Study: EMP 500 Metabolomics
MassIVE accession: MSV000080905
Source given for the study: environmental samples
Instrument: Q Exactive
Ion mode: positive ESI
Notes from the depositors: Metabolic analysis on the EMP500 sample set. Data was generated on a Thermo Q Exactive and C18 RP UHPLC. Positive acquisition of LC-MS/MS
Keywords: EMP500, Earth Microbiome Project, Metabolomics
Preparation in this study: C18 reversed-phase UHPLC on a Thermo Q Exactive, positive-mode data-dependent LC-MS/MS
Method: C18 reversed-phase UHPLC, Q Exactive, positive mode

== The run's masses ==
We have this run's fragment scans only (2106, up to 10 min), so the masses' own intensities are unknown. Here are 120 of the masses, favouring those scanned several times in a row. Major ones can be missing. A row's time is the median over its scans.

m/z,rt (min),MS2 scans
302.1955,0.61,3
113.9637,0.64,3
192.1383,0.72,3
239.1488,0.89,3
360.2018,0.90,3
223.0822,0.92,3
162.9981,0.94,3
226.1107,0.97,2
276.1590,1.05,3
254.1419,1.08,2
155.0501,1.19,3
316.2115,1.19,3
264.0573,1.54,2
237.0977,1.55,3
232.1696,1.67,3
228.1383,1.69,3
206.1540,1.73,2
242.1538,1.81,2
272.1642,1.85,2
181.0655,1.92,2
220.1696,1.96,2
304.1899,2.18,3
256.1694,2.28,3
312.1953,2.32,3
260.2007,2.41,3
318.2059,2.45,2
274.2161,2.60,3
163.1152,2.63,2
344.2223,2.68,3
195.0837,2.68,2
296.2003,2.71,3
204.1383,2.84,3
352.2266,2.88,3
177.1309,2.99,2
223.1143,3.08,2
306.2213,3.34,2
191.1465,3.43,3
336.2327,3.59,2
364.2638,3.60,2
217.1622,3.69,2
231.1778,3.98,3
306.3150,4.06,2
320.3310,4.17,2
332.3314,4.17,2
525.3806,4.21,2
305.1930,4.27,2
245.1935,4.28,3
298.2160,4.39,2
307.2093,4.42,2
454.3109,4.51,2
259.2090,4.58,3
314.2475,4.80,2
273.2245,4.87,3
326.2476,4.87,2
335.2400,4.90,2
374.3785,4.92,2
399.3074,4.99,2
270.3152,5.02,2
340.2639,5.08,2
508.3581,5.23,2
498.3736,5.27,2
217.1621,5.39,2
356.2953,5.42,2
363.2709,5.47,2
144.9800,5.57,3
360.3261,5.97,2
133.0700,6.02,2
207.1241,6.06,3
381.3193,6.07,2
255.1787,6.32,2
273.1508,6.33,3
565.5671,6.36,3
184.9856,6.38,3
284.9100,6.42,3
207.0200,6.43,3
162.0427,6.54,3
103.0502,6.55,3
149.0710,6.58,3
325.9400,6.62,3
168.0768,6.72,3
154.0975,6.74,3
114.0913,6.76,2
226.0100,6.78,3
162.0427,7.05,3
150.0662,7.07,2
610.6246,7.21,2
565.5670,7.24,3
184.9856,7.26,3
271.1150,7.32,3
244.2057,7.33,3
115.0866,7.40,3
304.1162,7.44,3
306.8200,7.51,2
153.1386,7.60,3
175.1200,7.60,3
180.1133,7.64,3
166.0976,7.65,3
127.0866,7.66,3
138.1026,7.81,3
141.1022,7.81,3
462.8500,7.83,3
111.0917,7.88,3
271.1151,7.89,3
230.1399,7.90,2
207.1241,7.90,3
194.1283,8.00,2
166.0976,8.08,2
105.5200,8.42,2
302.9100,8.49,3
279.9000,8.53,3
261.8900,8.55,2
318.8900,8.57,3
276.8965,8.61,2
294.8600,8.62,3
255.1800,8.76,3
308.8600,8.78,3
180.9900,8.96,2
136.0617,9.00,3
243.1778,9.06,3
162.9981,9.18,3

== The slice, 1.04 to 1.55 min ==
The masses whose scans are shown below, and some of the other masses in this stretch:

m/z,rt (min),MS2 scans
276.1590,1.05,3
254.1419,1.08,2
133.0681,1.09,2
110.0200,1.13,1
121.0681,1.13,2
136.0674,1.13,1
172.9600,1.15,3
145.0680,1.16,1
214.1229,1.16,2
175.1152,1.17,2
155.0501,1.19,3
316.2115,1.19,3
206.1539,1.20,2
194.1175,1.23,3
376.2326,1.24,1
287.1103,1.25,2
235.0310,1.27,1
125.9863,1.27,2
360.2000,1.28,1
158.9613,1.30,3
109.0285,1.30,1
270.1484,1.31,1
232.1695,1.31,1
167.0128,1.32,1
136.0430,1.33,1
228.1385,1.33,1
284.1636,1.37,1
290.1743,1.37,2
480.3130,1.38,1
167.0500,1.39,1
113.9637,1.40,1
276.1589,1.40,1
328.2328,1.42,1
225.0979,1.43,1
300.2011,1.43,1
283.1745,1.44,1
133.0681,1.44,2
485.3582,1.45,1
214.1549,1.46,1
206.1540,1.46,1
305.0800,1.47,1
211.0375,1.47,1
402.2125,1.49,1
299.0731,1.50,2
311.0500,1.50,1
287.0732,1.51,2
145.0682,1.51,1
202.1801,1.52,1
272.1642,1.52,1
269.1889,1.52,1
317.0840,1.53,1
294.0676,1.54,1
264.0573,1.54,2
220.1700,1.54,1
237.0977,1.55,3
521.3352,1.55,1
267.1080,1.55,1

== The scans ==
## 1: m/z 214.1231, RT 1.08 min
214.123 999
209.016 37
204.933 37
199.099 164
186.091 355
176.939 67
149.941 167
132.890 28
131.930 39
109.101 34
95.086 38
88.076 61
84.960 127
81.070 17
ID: Ion C14H16NO+, likely [M+H]+ of C14H15NO; structure open. Estimated probability 0.93.
Peak assignments: 214.123 C14H16NO+ (precursor); 199.099 C13H13NO+•; 186.091 C12H12NO+ loss of C2H4; 109.101 C8H13+ loss of C6H3NO; 95.086 C7H11+ loss of C7H5NO; 88.076 C4H10NO+ loss of C10H6; 81.070 C6H9+ loss of C8H7NO

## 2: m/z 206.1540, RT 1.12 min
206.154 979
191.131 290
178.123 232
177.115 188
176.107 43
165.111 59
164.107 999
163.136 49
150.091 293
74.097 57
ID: Ion C13H20NO+, likely [M+H]+ of C13H19NO; structure open. Estimated probability 0.92.
Peak assignments: 206.154 C13H20NO+ (precursor); 191.131 C12H17NO+•; 178.123 C11H16NO+ loss of C2H4; 176.107 C11H14NO+ loss of C2H6; 164.107 C10H14NO+ loss of C3H6; 150.091 C9H12NO+ loss of C4H8; 74.097 C4H12N+ loss of C9H8O

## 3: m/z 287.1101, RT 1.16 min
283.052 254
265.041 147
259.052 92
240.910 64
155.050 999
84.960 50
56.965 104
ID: The ion is C11H20NaO7+. Another ion of the same compound would help confirm this. Estimated probability 0.92.
Peak assignments: 155.050 C11H7O+

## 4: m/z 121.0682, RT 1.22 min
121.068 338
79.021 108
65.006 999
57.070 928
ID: Ion C5H13OS+, likely [M+H]+ of C5H12OS; structure open. Estimated probability 0.96.
Peak assignments: 121.068 C5H13OS+ (precursor); 79.021 C2H7OS+ loss of C3H6; 65.006 CH5OS+ loss of C4H8; 57.070 C4H9+ loss of CH4OS

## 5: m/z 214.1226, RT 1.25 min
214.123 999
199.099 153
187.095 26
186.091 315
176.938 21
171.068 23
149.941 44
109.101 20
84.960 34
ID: Ion C14H16NO+, likely [M+H]+ of C14H15NO; structure open. Estimated probability 0.93.
Peak assignments: 214.123 C14H16NO+ (precursor); 199.099 C13H13NO+•; 186.091 C12H12NO+ loss of C2H4; 109.101 C8H13+ loss of C6H3NO

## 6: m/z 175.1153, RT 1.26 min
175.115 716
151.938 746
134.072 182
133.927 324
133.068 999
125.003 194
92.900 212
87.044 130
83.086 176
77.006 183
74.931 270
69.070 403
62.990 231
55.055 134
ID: Tentative composition C9H19OS+. Estimated probability 0.55.
Peak assignments: 175.115 C9H19OS+ (precursor); 133.068 C6H13OS+ loss of C3H6; 83.086 C6H11+ loss of C3H8OS; 77.006 C2H5OS+ loss of C7H14; 69.070 C5H9+ loss of C4H10OS; 62.990 CH3OS+ loss of C8H16; 55.055 C4H7+ loss of C5H12OS
Possible structures for C9H18OS [M+H]+ (probability): CCCCCCCCC=S=O (in silico) (13%); other (87%)

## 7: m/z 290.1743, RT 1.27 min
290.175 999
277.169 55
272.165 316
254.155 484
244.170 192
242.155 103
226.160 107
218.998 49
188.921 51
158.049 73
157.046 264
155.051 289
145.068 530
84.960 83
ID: Tentative composition C17H24NO3+. A better scan would help confirm this. Estimated probability 0.77.
Peak assignments: 290.175 C17H24NO3+ (precursor); 277.169 C16H23NO3+•; 272.165 C17H22NO2+ loss of H2O; 254.155 C17H20NO+ loss of 2 H2O; 244.170 C16H22NO+ loss of CH2O2; 242.155 C16H20NO+ loss of CH4O2; 226.160 C16H20N+ loss of CH2O2 + H2O

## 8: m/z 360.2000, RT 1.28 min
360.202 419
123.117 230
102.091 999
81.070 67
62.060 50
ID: Ion C17H30NO7+, likely [M+H]+ of C17H29NO7; structure open. Estimated probability 0.92.
Peak assignments: 360.202 C17H30NO7+ (precursor); 123.117 C9H15+; 102.091 C5H12NO+; 81.070 C6H9+; 62.060 C2H8NO+
Possible structures for C17H29NO7 [M+H]+ (probability): CC1(C)CC(OC(=O)CC(CC(=O)O)C(=O)O)CC(C)(C)N1CCO (in silico) (13%); other (87%)

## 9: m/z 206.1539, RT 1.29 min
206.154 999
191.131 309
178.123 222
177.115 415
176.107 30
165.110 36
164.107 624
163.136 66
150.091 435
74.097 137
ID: Ion C13H20NO+, likely [M+H]+ of C13H19NO; structure open. Estimated probability 0.92.
Peak assignments: 206.154 C13H20NO+ (precursor); 191.131 C12H17NO+•; 178.123 C11H16NO+ loss of C2H4; 176.107 C11H14NO+ loss of C2H6; 164.107 C10H14NO+ loss of C3H6; 163.136 C11H17N+•; 150.091 C9H12NO+ loss of C4H8; 74.097 C4H12N+ loss of C9H8O

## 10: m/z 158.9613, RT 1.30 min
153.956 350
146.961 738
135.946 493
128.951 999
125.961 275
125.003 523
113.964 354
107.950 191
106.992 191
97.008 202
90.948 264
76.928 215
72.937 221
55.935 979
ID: Likely salt cluster ion. Estimated probability 0.80.

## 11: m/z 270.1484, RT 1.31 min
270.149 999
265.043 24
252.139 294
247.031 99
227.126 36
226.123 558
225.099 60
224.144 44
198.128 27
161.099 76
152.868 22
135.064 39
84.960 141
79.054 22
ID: The ion is C17H20NO2+. Estimated probability 0.92.
Peak assignments: 270.149 C17H20NO2+ (precursor); 252.139 C17H18NO+ loss of H2O; 226.123 C15H16NO+ loss of C2H4O; 224.144 C16H18N+ loss of CH2O2; 198.128 C14H16N+ loss of C3H4O2; 79.054 C6H7+ loss of C11H13NO2

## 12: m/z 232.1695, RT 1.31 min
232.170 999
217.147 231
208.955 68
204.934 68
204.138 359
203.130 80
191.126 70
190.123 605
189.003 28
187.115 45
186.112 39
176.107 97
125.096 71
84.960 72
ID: Ion C15H22NO+, likely [M+H]+ of C15H21NO; structure open. Estimated probability 0.83.
Peak assignments: 232.170 C15H22NO+ (precursor); 217.147 C14H19NO+•; 204.138 C13H18NO+ loss of C2H4; 203.130 C13H17NO+•; 190.123 C12H16NO+ loss of C3H6; 176.107 C11H14NO+ loss of C4H8; 125.096 C8H13O+ loss of C7H9N

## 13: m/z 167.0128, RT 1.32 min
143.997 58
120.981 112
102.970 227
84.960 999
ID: Likely inorganic or metal-containing ion. Estimated probability 0.80.

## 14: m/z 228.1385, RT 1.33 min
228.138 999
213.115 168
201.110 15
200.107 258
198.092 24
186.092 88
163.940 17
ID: The ion is C15H18NO+. Estimated probability 1.00.
Peak assignments: 228.138 C15H18NO+ (precursor); 213.115 C14H15NO+•; 200.107 C13H14NO+ loss of C2H4; 198.092 C13H12NO+ loss of C2H6; 186.092 C12H12NO+ loss of C3H6

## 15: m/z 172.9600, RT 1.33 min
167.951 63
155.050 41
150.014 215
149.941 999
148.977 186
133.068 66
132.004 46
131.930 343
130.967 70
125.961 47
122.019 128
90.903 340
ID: Likely inorganic or metal-containing ion. Estimated probability 0.80.

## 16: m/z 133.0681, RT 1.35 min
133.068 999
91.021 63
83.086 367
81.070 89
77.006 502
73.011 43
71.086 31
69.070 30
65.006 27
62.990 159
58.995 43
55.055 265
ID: Ion C6H13OS+, likely [M+H]+ of C6H12OS; structure open. Estimated probability 0.87.
Peak assignments: 133.068 C6H13OS+ (precursor); 91.021 C3H7OS+ loss of C3H6; 83.086 C6H11+ loss of H2OS; 81.070 C6H9+; 77.006 C2H5OS+ loss of C4H8; 73.011 C3H5S+ loss of C3H8O; 71.086 C5H11+ loss of CH2OS; 69.070 C5H9+ loss of CH4OS; 65.006 CH5OS+ loss of C5H8; 62.990 CH3OS+ loss of C5H10; 58.995 C2H3S+ loss of C4H10O; 55.055 C4H7+ loss of C2H6OS
Possible structures for C6H12OS [M+H]+ (probability): 1-sulfinylhexane, CCCCCC=S=O (37%); 3-methyl-1-sulfinylpentane, CCC(C)CC=S=O (14%); other (49%)

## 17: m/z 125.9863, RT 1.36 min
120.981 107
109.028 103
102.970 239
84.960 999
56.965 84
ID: Likely calcium adduct ion: CaC3H4NO2+. Estimated probability 0.65.

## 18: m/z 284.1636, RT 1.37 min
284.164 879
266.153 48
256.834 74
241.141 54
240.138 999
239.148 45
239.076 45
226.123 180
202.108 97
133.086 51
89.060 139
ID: Candidate ion formulas, none certain: C18H22NO2+ 0.74. The first would be C18H21NO2 as [M+H]+. Under C18H22NO2+: peaks explained: 240.138 C16H18NO+, 226.123 C15H16NO+.

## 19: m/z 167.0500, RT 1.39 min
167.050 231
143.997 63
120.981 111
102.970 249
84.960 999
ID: Likely calcium adduct ion: CaC6H11N2O+. Estimated probability 0.64.

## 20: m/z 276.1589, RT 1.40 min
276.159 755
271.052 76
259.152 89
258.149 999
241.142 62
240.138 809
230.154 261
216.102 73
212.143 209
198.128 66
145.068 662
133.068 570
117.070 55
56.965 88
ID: Ion C16H22NO3+, likely [M+H]+ of C16H21NO3; structure open. Estimated probability 0.94.
Peak assignments: 276.159 C16H22NO3+ (precursor); 258.149 C16H20NO2+ loss of H2O; 240.138 C16H18NO+ loss of 2 H2O; 230.154 C15H20NO+ loss of CH2O2; 216.102 C13H14NO2+ loss of C3H8O; 212.143 C15H18N+ loss of CH2O2 + H2O; 198.128 C14H16N+ loss of C2H6O3; 117.070 C9H9+ loss of C7H13NO3

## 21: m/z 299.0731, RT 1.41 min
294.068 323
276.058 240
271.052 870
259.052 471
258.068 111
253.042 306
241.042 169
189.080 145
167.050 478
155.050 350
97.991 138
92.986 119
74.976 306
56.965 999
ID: Likely calcium adduct ion: CaC11H19N2O3S+. Estimated probability 0.57.

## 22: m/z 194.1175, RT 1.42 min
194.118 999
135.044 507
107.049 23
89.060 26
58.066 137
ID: Ion C11H16NO2+, likely [M]+ of C11H16NO2; structure open. Estimated probability 0.88.
Peak assignments: 194.118 C11H16NO2+ (precursor); 135.044 C8H7O2+ loss of C3H9N; 107.049 C7H7O+ loss of C4H9NO; 58.066 C3H8N+ loss of C8H8O2
Possible structures for C11H16NO2 [M]+ (probability): (4-carboxyphenyl)methyl-trimethylazanium, C[N+](C)(C)Cc1ccc(C(=O)O)cc1 (57%); (3-carboxyphenyl)methyl-trimethylazanium, C[N+](C)(C)Cc1cccc(C(=O)O)c1 (6%); other (37%)

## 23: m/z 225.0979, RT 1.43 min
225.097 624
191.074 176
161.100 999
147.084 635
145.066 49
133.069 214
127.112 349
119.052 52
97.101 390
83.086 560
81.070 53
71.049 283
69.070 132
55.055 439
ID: Low-mass fragments fit 81.070 C6H9+, 71.049 C4H7O+, 55.055 C4H7+. Candidate ion formulas, none certain: C9H21O2S2+ 0.22.

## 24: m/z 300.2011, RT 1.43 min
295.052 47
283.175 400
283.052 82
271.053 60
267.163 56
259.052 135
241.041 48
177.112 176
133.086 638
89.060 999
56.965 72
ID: Hexaethylene glycol, OCCOCCOCCOCCOCCOCCO; C12H26O7, [M+NH4]+. No standard was run. Estimated probability 0.92. Class: Organooxygen compounds.
Peak assignments: 283.175 C12H27O7+ loss of NH3; 133.086 C6H13O3+ (*CCOCCOCCO); 89.060 C4H9O2+ (*CCOCCO)
Possible structures for C12H26O7 [M+NH4]+ (probability): Hexaethylene glycol, OCCOCCOCCOCCOCCOCCO (92%); other (8%)

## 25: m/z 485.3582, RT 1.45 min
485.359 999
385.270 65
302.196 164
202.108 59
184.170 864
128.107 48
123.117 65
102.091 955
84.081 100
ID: Ion C26H49N2O6+, likely [M+H]+ of C26H48N2O6; structure open. Estimated probability 0.99. Class: Piperidines.
Peak assignments: 485.359 C26H49N2O6+ (precursor); 385.270 C20H37N2O5+ loss of C6H12O; 302.196 C15H28NO5+ loss of C11H21NO; 202.108 C9H16NO4+; 184.170 C11H22NO+; 128.107 C7H14NO+; 123.117 C9H15+; 102.091 C5H12NO+; 84.081 C5H10N+
Possible structures for C26H48N2O6 [M+H]+ (probability): CC1(C)CC(OC(=O)CCC(=O)OC2CC(C)(C)N(CCO)C(C)(C)C2)CC(C)(C)N1CCO (49%); CCON1C(C)(C)CC(OC(=O)CCC(=O)OC2CC(C)(C)N(OCC)C(C)(C)C2)CC1(C)C (5%); other (46%)

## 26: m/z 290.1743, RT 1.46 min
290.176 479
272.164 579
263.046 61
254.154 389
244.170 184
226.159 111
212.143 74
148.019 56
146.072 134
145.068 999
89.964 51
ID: Tentative composition C17H24NO3+. Estimated probability 0.81.
Peak assignments: 290.176 C17H24NO3+ (precursor); 272.164 C17H22NO2+ loss of H2O; 254.154 C17H20NO+ loss of 2 H2O; 244.170 C16H22NO+ loss of CH2O2; 226.159 C16H20N+ loss of CH2O2 + H2O; 212.143 C15H18N+ loss of C2H6O3

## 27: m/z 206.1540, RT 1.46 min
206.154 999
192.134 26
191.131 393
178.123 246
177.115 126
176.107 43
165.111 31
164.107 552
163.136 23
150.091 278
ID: Ion C13H20NO+, likely [M+H]+ of C13H19NO; structure open. Estimated probability 0.92.
Peak assignments: 206.154 C13H20NO+ (precursor); 191.131 C12H17NO+•; 178.123 C11H16NO+ loss of C2H4; 176.107 C11H14NO+ loss of C2H6; 164.107 C10H14NO+ loss of C3H6; 150.091 C9H12NO+ loss of C4H8

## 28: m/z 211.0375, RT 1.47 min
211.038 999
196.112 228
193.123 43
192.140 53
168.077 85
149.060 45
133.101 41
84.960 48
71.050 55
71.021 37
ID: Low-mass fragments fit 71.050 C4H7O+.

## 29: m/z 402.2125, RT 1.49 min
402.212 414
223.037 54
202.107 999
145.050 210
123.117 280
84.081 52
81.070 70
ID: Ion C19H32NO8+, likely [M+H]+ of C19H31NO8; structure open. Estimated probability 0.98. Class: Carboxylic acids and derivatives.
Peak assignments: 402.212 C19H32NO8+ (precursor); 202.107 C9H16NO4+; 145.050 C6H9O4+; 123.117 C9H15+; 84.081 C5H10N+; 81.070 C6H9+
Possible structures for C19H31NO8 [M+H]+ (probability): CC1(C)CC(OC(=O)CCC(=O)O)CC(C)(C)N1CCOC(=O)CCC(=O)O (in silico) (22%); other (78%)

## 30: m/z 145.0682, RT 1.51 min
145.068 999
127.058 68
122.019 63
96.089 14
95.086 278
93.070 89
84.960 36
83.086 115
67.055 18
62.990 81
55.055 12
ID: The ion is C7H13OS+. Estimated probability 0.94.
Peak assignments: 145.068 C7H13OS+ (precursor); 127.058 C7H11S+ loss of H2O; 95.086 C7H11+ loss of H2OS; 93.070 C7H9+; 83.086 C6H11+ loss of CH2OS; 67.055 C5H7+ loss of C2H6OS; 62.990 CH3OS+ loss of C6H10; 55.055 C4H7+ loss of C3H6OS

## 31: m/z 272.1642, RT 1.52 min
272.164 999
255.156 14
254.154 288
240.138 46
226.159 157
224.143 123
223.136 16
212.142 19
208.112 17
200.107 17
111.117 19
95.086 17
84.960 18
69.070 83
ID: The ion is C17H22NO2+. Estimated probability 0.98.
Peak assignments: 272.164 C17H22NO2+ (precursor); 254.154 C17H20NO+ loss of H2O; 240.138 C16H18NO+ loss of CH4O; 226.159 C16H20N+ loss of CH2O2; 224.143 C16H18N+ loss of CH4O2; 208.112 C15H14N+; 200.107 C13H14NO+ loss of C4H8O; 111.117 C8H15+ loss of C9H7NO2; 95.086 C7H11+ loss of C10H11NO2; 69.070 C5H9+

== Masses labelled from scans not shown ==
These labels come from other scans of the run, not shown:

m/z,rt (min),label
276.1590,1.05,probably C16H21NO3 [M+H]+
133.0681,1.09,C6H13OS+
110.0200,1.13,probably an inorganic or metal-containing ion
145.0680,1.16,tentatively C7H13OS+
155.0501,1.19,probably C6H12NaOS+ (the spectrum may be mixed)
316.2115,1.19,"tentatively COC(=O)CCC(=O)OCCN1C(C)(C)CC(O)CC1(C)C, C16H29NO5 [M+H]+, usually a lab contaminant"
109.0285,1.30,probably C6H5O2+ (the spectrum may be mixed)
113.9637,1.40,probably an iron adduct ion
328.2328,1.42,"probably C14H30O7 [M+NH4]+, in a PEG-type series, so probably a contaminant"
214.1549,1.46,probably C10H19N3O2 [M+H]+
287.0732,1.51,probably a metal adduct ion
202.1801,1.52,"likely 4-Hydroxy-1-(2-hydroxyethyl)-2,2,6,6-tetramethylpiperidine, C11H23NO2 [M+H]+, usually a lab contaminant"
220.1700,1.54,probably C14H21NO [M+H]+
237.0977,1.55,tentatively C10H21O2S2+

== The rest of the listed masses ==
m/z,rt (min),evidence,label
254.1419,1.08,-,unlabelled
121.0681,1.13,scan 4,probably C5H12OS [M+H]+
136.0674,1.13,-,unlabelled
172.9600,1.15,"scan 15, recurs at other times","probably an inorganic or metal-containing ion (perhaps background, or a peak's tail)"
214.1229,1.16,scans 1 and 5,probably C14H15NO [M+H]+
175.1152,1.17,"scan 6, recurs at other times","tentatively C9H19OS+ (perhaps background, or a peak's tail)"
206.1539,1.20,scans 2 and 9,probably C13H19NO [M+H]+
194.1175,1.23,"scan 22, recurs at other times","probably C11H16NO2 [M]+ (perhaps background, or a peak's tail)"
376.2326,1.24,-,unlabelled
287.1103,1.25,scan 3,probably C11H20NaO7+
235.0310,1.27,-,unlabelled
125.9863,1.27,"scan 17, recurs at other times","probably a calcium adduct ion (perhaps background, or a peak's tail)"
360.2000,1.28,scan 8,probably C17H29NO7 [M+H]+
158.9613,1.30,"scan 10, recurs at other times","probably a salt cluster ion (perhaps background, or a peak's tail)"
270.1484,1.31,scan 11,C17H20NO2+
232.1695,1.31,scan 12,probably C15H21NO [M+H]+
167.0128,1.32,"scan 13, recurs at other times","probably an inorganic or metal-containing ion (perhaps background, or a peak's tail)"
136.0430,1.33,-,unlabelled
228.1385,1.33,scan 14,C15H18NO+
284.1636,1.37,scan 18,unlabelled
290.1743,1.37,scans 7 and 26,tentatively C17H24NO3+
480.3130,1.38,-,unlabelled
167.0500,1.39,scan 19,probably a calcium adduct ion
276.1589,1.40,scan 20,probably C16H21NO3 [M+H]+
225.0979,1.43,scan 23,unlabelled
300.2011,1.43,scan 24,"Hexaethylene glycol, C12H26O7 [M+NH4]+, usually a lab contaminant"
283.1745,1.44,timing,"probably [M+H]+ of the molecule that gives 300.2011 (Hexaethylene glycol), usually a lab contaminant"
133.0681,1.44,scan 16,probably C6H12OS [M+H]+
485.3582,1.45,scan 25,probably C26H48N2O6 [M+H]+
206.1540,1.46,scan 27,probably C13H19NO [M+H]+
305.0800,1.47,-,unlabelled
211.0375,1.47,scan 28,unlabelled
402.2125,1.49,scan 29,probably C19H31NO8 [M+H]+
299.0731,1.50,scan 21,probably a calcium adduct ion
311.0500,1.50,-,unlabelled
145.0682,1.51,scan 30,C7H13OS+
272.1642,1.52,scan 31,C17H22NO2+
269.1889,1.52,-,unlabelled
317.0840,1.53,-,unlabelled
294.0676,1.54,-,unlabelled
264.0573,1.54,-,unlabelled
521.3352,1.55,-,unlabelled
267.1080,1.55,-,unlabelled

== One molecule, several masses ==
- At 1.43 min, 2 masses probably come from one molecule, Hexaethylene glycol (C12H26O7), usually a lab contaminant: 300.2011 [M+NH4]+ and 283.1745 [M+H]+.